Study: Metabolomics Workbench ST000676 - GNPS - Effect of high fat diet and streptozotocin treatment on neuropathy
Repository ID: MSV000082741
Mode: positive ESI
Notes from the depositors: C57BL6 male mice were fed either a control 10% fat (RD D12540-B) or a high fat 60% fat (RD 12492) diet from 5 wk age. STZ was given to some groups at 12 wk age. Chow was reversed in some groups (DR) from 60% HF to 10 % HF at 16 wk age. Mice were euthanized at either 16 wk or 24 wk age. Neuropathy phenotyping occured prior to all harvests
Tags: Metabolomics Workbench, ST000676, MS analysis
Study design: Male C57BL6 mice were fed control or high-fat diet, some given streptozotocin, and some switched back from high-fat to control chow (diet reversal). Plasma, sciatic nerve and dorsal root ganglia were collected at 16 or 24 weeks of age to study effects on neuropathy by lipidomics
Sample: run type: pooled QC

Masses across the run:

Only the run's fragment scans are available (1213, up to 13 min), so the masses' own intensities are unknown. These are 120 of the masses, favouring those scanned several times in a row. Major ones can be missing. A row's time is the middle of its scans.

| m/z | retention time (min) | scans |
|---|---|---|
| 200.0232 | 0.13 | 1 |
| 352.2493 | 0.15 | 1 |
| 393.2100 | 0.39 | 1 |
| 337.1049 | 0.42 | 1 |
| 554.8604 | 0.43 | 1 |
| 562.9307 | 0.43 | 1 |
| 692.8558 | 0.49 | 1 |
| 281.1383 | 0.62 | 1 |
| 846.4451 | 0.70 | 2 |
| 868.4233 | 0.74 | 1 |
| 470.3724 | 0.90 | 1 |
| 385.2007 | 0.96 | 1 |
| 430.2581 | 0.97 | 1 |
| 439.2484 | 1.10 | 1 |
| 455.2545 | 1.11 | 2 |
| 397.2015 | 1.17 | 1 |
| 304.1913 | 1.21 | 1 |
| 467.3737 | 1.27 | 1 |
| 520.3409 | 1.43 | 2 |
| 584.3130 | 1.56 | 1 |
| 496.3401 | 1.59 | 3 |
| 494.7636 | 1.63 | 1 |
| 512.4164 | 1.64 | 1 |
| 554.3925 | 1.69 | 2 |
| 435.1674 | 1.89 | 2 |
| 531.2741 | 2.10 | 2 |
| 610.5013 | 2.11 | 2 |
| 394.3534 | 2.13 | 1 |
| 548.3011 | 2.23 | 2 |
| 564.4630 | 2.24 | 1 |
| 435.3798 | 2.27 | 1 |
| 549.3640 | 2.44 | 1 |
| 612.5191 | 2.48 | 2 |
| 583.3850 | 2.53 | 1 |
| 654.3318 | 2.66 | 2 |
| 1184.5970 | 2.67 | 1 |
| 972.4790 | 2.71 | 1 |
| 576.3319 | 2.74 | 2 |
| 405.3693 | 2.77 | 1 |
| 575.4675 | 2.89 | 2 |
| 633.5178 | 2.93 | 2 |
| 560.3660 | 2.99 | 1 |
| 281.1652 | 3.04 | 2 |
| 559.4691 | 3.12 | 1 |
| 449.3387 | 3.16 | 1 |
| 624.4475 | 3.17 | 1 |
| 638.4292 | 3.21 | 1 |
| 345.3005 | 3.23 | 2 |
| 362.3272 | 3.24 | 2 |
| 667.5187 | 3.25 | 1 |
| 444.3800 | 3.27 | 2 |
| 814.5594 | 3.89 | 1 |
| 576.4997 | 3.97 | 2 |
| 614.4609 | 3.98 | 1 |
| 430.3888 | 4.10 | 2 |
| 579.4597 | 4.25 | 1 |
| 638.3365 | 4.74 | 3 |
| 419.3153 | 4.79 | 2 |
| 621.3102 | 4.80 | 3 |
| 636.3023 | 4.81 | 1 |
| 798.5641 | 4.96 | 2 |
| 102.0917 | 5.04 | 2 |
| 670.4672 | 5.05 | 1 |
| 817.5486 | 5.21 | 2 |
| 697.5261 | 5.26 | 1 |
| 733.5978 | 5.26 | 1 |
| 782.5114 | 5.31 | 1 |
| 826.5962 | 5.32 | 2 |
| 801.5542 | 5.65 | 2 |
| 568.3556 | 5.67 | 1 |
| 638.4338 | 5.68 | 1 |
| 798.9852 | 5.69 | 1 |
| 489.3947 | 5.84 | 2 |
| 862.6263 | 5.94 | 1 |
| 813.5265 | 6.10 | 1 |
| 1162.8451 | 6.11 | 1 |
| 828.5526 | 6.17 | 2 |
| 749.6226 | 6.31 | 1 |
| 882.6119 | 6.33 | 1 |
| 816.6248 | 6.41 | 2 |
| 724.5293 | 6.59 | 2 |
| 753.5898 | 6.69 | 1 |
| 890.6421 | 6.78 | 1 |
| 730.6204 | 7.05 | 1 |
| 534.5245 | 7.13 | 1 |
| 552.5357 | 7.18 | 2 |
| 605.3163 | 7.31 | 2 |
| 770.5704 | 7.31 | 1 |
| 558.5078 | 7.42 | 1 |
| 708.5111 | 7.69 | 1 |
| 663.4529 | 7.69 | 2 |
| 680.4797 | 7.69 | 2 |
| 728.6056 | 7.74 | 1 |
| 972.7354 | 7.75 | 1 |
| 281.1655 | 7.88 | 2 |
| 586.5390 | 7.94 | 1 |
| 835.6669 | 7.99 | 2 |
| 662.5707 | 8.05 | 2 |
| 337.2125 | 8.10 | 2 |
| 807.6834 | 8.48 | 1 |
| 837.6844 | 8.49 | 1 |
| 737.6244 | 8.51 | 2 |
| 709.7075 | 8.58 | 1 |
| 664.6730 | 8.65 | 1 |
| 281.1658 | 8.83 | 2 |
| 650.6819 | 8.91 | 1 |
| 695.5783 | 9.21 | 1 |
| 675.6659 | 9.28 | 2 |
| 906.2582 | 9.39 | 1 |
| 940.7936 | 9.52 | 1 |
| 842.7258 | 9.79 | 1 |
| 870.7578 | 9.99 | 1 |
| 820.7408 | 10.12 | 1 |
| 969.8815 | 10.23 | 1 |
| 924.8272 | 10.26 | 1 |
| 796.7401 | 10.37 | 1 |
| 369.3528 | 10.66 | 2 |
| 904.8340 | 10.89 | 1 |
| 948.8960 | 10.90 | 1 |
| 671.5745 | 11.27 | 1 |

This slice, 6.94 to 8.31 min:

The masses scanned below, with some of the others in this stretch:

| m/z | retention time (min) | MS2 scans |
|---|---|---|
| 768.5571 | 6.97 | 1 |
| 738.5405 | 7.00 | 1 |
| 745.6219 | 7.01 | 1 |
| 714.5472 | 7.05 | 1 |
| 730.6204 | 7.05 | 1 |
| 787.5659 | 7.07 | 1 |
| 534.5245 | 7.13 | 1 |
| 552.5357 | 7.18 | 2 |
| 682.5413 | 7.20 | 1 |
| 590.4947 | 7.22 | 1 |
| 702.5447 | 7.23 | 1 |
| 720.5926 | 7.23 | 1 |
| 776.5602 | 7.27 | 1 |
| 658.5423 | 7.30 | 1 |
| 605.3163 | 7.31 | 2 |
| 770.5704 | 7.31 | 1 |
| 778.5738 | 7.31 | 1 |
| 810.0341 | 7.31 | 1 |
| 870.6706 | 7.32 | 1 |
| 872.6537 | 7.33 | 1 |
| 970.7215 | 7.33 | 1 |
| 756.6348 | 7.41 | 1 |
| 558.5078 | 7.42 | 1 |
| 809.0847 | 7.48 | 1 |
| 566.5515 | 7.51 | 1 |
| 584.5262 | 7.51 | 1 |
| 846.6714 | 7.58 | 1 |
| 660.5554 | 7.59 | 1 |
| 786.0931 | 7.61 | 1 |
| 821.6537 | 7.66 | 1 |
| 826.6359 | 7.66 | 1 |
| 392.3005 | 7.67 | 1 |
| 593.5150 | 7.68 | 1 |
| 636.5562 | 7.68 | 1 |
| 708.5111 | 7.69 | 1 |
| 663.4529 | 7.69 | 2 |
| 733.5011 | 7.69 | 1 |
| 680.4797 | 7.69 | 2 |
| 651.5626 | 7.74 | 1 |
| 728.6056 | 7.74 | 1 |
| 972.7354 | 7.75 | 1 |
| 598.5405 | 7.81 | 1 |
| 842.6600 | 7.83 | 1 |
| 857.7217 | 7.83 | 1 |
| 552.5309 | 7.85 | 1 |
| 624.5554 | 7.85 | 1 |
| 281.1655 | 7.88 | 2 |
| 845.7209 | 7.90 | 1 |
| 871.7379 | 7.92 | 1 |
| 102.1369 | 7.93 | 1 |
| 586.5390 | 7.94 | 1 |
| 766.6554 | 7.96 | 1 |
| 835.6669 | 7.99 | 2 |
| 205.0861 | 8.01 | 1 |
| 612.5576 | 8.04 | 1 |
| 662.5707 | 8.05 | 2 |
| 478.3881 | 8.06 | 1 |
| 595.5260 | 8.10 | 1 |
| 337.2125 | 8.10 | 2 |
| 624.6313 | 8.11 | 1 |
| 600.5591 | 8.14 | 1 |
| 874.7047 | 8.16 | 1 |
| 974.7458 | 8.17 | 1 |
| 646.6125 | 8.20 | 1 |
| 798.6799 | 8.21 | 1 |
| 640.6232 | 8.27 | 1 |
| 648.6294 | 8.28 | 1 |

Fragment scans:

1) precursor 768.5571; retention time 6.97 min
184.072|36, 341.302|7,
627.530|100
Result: The ion is C43H79NO8P+. Confidence 0.99. Class: Glycerophospholipids.

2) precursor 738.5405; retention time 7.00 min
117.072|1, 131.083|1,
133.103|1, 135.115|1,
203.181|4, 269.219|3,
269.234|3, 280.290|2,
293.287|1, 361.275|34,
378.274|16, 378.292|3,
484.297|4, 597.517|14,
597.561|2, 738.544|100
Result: The ion is C42H77NO7P+. Confidence 1.00.
Assigned peaks:
361.275 C23H37O3+
484.297 C26H45O6P+•
597.561 C41H73O2+
738.544 precursor

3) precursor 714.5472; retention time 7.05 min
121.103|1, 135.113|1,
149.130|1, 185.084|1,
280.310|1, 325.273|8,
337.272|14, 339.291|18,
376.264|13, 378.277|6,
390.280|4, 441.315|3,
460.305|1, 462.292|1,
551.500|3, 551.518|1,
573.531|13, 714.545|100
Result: C40H77NO7P+; most likely C40H76NO7P as [M+H]+. No structure assigned. Confidence 0.96. Class: Glycerophospholipids.
Assigned peaks:
325.273 C20H37O3+
337.272 C21H37O3+
339.291 C21H39O3+
376.264 C26H34NO+
390.280 C27H36NO+
441.315 C25H46O4P+
551.518 C39H67O+
714.545 precursor

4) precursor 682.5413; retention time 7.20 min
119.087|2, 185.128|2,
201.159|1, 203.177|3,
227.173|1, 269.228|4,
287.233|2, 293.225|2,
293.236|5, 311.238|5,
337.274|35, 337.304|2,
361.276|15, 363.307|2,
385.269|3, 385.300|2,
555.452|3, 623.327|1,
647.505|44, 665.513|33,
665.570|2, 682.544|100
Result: The ion is C43H72NO5+. Confidence 1.00. Class: Glycerolipids.
Assigned peaks:
119.087 C9H11+
269.228 C20H29+
293.225 C22H29+
293.236 C18H31NO2+•
311.238 C22H31O+
337.274 C21H37O3+
361.276 C26H35N+•
647.505 C43H67O4+ (H2O + NH3 lost)
665.513 C43H69O5+ (NH3 lost)
682.544 precursor

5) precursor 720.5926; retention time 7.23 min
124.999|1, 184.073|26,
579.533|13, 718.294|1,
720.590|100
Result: Likely the lipid PC O-32:0 (C40H82NO7P, [M+H]+). Confidence 0.84.
Assigned peaks:
184.073 C5H15NO4P+
579.533 C37H71O4+
720.590 precursor

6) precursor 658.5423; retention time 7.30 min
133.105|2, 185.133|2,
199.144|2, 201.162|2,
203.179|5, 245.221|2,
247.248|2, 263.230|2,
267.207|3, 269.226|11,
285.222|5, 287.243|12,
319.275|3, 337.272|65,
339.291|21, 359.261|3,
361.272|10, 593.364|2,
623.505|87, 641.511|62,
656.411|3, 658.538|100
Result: DG 18:2_20:4, C41H68O5, [M+NH4]+; diacylglycerol by its class-specific fragments.
Assigned peaks:
203.179 C15H23+
269.226 C20H29+
285.222 C20H29O+
339.291 C21H39O3+
361.272 C23H37O3+
623.505 C41H67O4+ (H2O + NH3 lost)
658.538 precursor

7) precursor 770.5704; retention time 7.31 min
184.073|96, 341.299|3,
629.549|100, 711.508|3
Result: The ion is C43H81NO8P+. Confidence 1.00. Class: Glycerophospholipids.
Assigned peaks:
184.073 C5H15NO4P+
629.549 C41H73O4+

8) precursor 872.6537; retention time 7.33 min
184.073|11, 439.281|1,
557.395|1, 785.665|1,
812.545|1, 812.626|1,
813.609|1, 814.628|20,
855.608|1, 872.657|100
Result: ether phosphatidylcholine; PC O-44:8; C52H90NO7P; [M+H]+.
Assigned peaks:
184.073 C5H15NO4P+
439.281 C21H44O7P+
814.628 C50H87O6P+•
872.657 precursor

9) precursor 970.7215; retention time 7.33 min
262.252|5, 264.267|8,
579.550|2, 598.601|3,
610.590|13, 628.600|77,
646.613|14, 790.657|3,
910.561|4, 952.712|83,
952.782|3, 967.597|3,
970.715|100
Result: C54H100NO13+; most likely C54H99NO13 as [M+H]+. No structure assigned. Confidence 0.99. Class: Sphingolipids.
Assigned peaks:
262.252 C18H32N+
646.613 C42H80NO3+
790.657 C48H88NO7+
952.712 C54H98NO12+ (H2O lost)
970.715 precursor

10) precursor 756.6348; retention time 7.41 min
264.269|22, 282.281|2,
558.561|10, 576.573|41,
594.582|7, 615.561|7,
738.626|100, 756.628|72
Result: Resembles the [M+H]+ spectrum of HexCer 35:1;O2 (m/z 714.5878); the precursor differs by +C3H6. Likely C44H85NO8, observed as [M+H]+. Treat the relationship as a lead only.
Assigned peaks:
264.269 C18H34N+
282.281 C18H36NO+
558.561 C38H72NO+
576.573 C38H74NO2+
738.626 C44H84NO7+ (H2O lost)
756.628 precursor

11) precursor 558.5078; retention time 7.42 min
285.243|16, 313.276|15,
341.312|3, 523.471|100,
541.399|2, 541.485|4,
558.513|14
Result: Tentative composition C33H68NO5+.
Assigned peaks:
285.243 C17H33O3+
313.276 C19H37O3+
523.471 C33H63O4+ (H2O + NH3 lost)
558.513 precursor

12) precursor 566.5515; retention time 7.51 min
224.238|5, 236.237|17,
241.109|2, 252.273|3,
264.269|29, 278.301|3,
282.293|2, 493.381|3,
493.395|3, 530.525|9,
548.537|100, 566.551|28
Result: Tentative composition C36H72NO3+. Another ion of the same compound would help confirm this.

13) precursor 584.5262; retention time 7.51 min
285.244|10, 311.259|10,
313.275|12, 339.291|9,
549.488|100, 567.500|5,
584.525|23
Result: C35H70NO5+; most likely C35H66O5 as [M+NH4]+. No structure assigned. Confidence 1.00. Class: Glycerolipids.
Assigned peaks:
285.244 C17H33O3+
311.259 C19H35O3+
313.275 C19H37O3+
339.291 C21H39O3+
549.488 C35H65O4+ (H2O + NH3 lost)
567.500 C35H67O5+ (NH3 lost)
584.525 precursor

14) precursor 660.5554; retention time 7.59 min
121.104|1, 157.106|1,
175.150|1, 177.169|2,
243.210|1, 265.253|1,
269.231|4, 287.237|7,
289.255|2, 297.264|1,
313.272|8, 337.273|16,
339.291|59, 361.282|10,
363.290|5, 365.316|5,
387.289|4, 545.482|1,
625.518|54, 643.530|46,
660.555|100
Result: Fragments are those of a diacylglycerol. Mass fits DG 38:5, C41H70O5, as [M+NH4]+.
Assigned peaks:
287.237 C20H31O+
337.273 C21H37O3+
339.291 C21H39O3+
363.290 C23H39O3+
387.289 C25H39O3+
625.518 C41H69O4+ (H2O + NH3 lost)
643.530 C41H71O5+ (NH3 lost)
660.555 precursor

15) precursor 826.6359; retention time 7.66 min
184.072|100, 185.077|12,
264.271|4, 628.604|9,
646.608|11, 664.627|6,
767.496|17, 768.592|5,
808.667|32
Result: Formula only (level 4): ion C47H89NO8P+; adduct uncertain.
Assigned peaks:
628.604 C42H78NO2+
664.627 C42H82NO4+
768.592 C44H83NO7P+ (C3H6O lost)

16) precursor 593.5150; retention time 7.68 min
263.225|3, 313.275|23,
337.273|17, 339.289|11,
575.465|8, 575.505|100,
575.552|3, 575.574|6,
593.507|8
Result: C37H69O5+; most likely C37H68O5 as [M+H]+. No structure assigned. Confidence 0.99. Class: Glycerolipids.
Assigned peaks:
313.275 C19H37O3+
337.273 C21H37O3+
339.289 C21H39O3+
575.505 C37H67O4+ (H2O lost)

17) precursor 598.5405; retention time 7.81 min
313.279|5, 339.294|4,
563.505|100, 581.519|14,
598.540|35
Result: C36H72NO5+; most likely C36H68O5 as [M+NH4]+. No structure assigned. Confidence 0.90. Class: Glycerolipids.
Assigned peaks:
563.505 C36H67O4+ (H2O + NH3 lost)
598.540 precursor

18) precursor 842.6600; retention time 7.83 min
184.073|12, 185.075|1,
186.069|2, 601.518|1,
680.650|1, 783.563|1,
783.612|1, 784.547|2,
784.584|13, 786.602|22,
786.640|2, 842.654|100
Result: Level 3: PC 40:2 | C48H92NO8P | [M+H]+.
Assigned peaks:
184.073 C5H15NO4P+
784.584 C44H83NO8P+ (C4H10 lost)
786.602 C44H85NO8P+ (C4H8 lost)
786.640 C45H89NO7P+ (C3H4O lost)
842.654 precursor

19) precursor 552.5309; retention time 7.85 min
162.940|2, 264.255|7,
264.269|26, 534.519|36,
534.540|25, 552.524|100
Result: Reads as inorganic or metal-containing ion. Confidence 0.65.

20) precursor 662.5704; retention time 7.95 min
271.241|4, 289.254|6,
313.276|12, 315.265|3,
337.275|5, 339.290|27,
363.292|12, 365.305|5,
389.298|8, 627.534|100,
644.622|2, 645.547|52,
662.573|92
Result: [M+NH4]+ of DG 38:4, C41H72O5 (rule-based lipid annotation).
Assigned peaks:
271.241 C20H31+
289.254 C20H33O+
313.276 C22H35N+•
337.275 C21H37O3+
339.290 C21H39O3+
363.292 C26H37N+•
365.305 C23H41O3+
627.534 C41H71O4+ (H2O + NH3 lost)
645.547 C41H73O5+ (NH3 lost)
662.573 precursor

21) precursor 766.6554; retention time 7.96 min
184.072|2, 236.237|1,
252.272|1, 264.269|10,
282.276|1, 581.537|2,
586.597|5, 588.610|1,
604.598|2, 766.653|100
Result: C46H88NO7+; most likely C46H89NO8 as [M+H-H2O]+. No structure assigned. Confidence 0.96.
Assigned peaks:
236.237 C16H30N+
264.269 C18H34N+
588.610 C40H78NO+
604.598 C44H76+•
766.653 precursor

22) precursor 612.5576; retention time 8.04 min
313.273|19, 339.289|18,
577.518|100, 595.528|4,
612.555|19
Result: C37H74NO5+; most likely C37H70O5 as [M+NH4]+. No structure assigned. Confidence 0.98. Class: Glycerolipids.
Assigned peaks:
313.273 C19H37O3+
339.289 C21H39O3+
577.518 C37H69O4+ (H2O + NH3 lost)
595.528 C37H71O5+ (NH3 lost)
612.555 precursor

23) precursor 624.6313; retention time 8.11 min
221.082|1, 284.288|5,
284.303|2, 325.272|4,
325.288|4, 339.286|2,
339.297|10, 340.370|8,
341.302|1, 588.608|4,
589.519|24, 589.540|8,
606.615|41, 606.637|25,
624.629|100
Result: The ion is C40H82NO3+.

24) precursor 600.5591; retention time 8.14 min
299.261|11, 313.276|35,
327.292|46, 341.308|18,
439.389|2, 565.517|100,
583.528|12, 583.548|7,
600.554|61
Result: The ion is C36H74NO5+. Confidence 1.00. Class: Glycerolipids.
Assigned peaks:
299.261 C21H33N+•
313.276 C22H35N+•
565.517 C36H69O4+ (H2O + NH3 lost)
583.528 C36H71O5+ (NH3 lost)
600.554 precursor

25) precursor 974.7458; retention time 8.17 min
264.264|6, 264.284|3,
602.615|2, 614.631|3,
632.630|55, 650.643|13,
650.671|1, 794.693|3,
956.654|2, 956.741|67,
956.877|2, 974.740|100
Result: Ion C54H104NO13+; neutral C54H103NO13, RDBE 4; structure open.
Assigned peaks:
650.643 C42H84NO3+
956.741 C54H102NO12+ (H2O lost)
974.740 precursor

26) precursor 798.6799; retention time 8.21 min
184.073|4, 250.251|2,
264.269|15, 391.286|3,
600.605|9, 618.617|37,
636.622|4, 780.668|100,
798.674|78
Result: Best formula C47H91NO8 as [M+H]+; not identified further.
Assigned peaks:
264.269 C18H34N+
600.605 C41H78NO+
618.617 C41H80NO2+
780.668 C47H90NO7+ (H2O lost)
798.674 precursor

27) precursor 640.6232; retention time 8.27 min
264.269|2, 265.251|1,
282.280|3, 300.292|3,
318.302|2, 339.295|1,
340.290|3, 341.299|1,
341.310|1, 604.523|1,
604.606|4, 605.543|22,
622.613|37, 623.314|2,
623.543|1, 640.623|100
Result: Tentatively the lipid Cer 40:0;O3 (C40H81NO4, [M+H]+). Confidence 0.66.
Assigned peaks:
264.269 C18H34N+
282.280 C18H36NO+
318.302 C18H40NO3+
604.606 C40H78NO2+ (2 H2O lost)
622.613 C40H80NO3+ (H2O lost)
640.623 precursor

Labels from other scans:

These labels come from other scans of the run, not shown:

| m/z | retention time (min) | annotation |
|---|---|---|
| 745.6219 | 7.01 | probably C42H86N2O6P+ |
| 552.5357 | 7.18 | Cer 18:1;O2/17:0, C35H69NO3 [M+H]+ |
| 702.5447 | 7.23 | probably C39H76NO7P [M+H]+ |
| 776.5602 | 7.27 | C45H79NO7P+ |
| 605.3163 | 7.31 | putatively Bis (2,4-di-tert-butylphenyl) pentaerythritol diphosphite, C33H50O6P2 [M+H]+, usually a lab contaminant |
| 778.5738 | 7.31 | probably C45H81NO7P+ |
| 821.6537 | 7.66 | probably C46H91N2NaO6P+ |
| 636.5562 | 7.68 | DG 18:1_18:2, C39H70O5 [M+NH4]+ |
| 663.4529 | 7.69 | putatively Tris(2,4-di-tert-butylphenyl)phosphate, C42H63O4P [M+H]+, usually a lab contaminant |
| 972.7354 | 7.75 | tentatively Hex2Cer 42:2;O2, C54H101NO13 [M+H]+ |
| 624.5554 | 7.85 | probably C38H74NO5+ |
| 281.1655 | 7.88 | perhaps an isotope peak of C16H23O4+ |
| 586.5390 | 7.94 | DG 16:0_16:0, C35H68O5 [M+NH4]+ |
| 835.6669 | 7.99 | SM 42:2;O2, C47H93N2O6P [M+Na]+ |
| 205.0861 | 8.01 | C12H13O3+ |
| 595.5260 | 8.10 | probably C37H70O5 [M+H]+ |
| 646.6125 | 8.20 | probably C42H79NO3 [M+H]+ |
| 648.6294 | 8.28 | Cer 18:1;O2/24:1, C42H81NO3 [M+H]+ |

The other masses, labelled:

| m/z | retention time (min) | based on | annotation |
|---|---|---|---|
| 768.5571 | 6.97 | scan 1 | C43H79NO8P+ |
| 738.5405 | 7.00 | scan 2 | C42H77NO7P+ |
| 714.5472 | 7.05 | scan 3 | probably C40H76NO7P [M+H]+ |
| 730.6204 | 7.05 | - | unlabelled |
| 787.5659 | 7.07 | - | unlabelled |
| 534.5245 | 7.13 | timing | probably [M+H-H2O]+ of the molecule that gives 552.5357 (Cer 18:1;O2/17:0) |
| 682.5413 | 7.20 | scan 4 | C43H72NO5+ |
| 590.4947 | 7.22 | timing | probably [M+K]+ of the molecule that gives 552.5357 (Cer 18:1;O2/17:0) |
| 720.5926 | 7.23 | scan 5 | likely PC O-32:0, C40H82NO7P [M+H]+ |
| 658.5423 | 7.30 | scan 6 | DG 18:2_20:4, C41H68O5 [M+NH4]+ |
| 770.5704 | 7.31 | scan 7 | C43H81NO8P+ |
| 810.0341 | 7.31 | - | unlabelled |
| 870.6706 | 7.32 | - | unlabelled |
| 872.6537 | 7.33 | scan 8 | PC O-44:8, C52H90NO7P [M+H]+ |
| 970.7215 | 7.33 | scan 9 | probably C54H99NO13 [M+H]+ |
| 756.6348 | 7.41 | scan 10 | probably C44H85NO8 [M+H]+ |
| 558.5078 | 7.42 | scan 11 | tentatively C33H68NO5+ |
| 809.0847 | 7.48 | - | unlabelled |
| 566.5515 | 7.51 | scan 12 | tentatively C36H72NO3+ |
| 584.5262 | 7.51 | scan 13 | probably C35H66O5 [M+NH4]+ |
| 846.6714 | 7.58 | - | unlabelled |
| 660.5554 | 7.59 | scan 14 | DG 38:5, C41H70O5 [M+NH4]+ |
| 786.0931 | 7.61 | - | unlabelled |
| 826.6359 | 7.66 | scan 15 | C47H89NO8P+ |
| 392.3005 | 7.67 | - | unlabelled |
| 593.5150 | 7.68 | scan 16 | probably C37H68O5 [M+H]+ |
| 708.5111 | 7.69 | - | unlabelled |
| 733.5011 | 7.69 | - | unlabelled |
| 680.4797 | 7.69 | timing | probably [M+NH4]+ of the molecule that gives 663.4529 (putatively Tris(2,4-di-tert-butylphenyl)phosphate), usually a lab contaminant |
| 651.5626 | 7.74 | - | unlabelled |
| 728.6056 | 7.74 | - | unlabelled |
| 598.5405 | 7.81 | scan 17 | probably C36H68O5 [M+NH4]+ |
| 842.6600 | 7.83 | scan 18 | PC 40:2, C48H92NO8P [M+H]+ |
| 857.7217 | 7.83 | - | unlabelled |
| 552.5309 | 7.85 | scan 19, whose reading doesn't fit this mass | unlabelled |
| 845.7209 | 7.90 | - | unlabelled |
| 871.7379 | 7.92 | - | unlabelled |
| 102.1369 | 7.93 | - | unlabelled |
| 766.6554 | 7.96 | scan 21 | probably C46H89NO8 [M+H-H2O]+ |
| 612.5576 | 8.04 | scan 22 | probably C37H70O5 [M+NH4]+ |
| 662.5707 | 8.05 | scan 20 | DG 38:4, C41H72O5 [M+NH4]+ |
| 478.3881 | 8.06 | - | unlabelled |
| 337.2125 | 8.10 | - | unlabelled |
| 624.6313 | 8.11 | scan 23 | probably C40H82NO3+ |
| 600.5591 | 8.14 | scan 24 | C36H74NO5+ |
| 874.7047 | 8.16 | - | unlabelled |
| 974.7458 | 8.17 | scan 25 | C54H104NO13+ |
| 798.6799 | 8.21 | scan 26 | probably C47H91NO8 [M+H]+ |
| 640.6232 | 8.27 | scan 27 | tentatively Cer 40:0;O3, C40H81NO4 [M+H]+ |

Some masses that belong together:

- At 7.18 min, 3 masses probably come from one molecule, Cer 18:1;O2/17:0 (C35H69NO3): 552.5357 [M+H]+, 590.4947 [M+K]+ and 534.5245 [M+H-H2O]+.
- At 7.69 min, 2 masses probably come from one molecule, putatively Tris(2,4-di-tert-butylphenyl)phosphate (C42H63O4P), usually a lab contaminant: 663.4529 [M+H]+ and 680.4797 [M+NH4]+.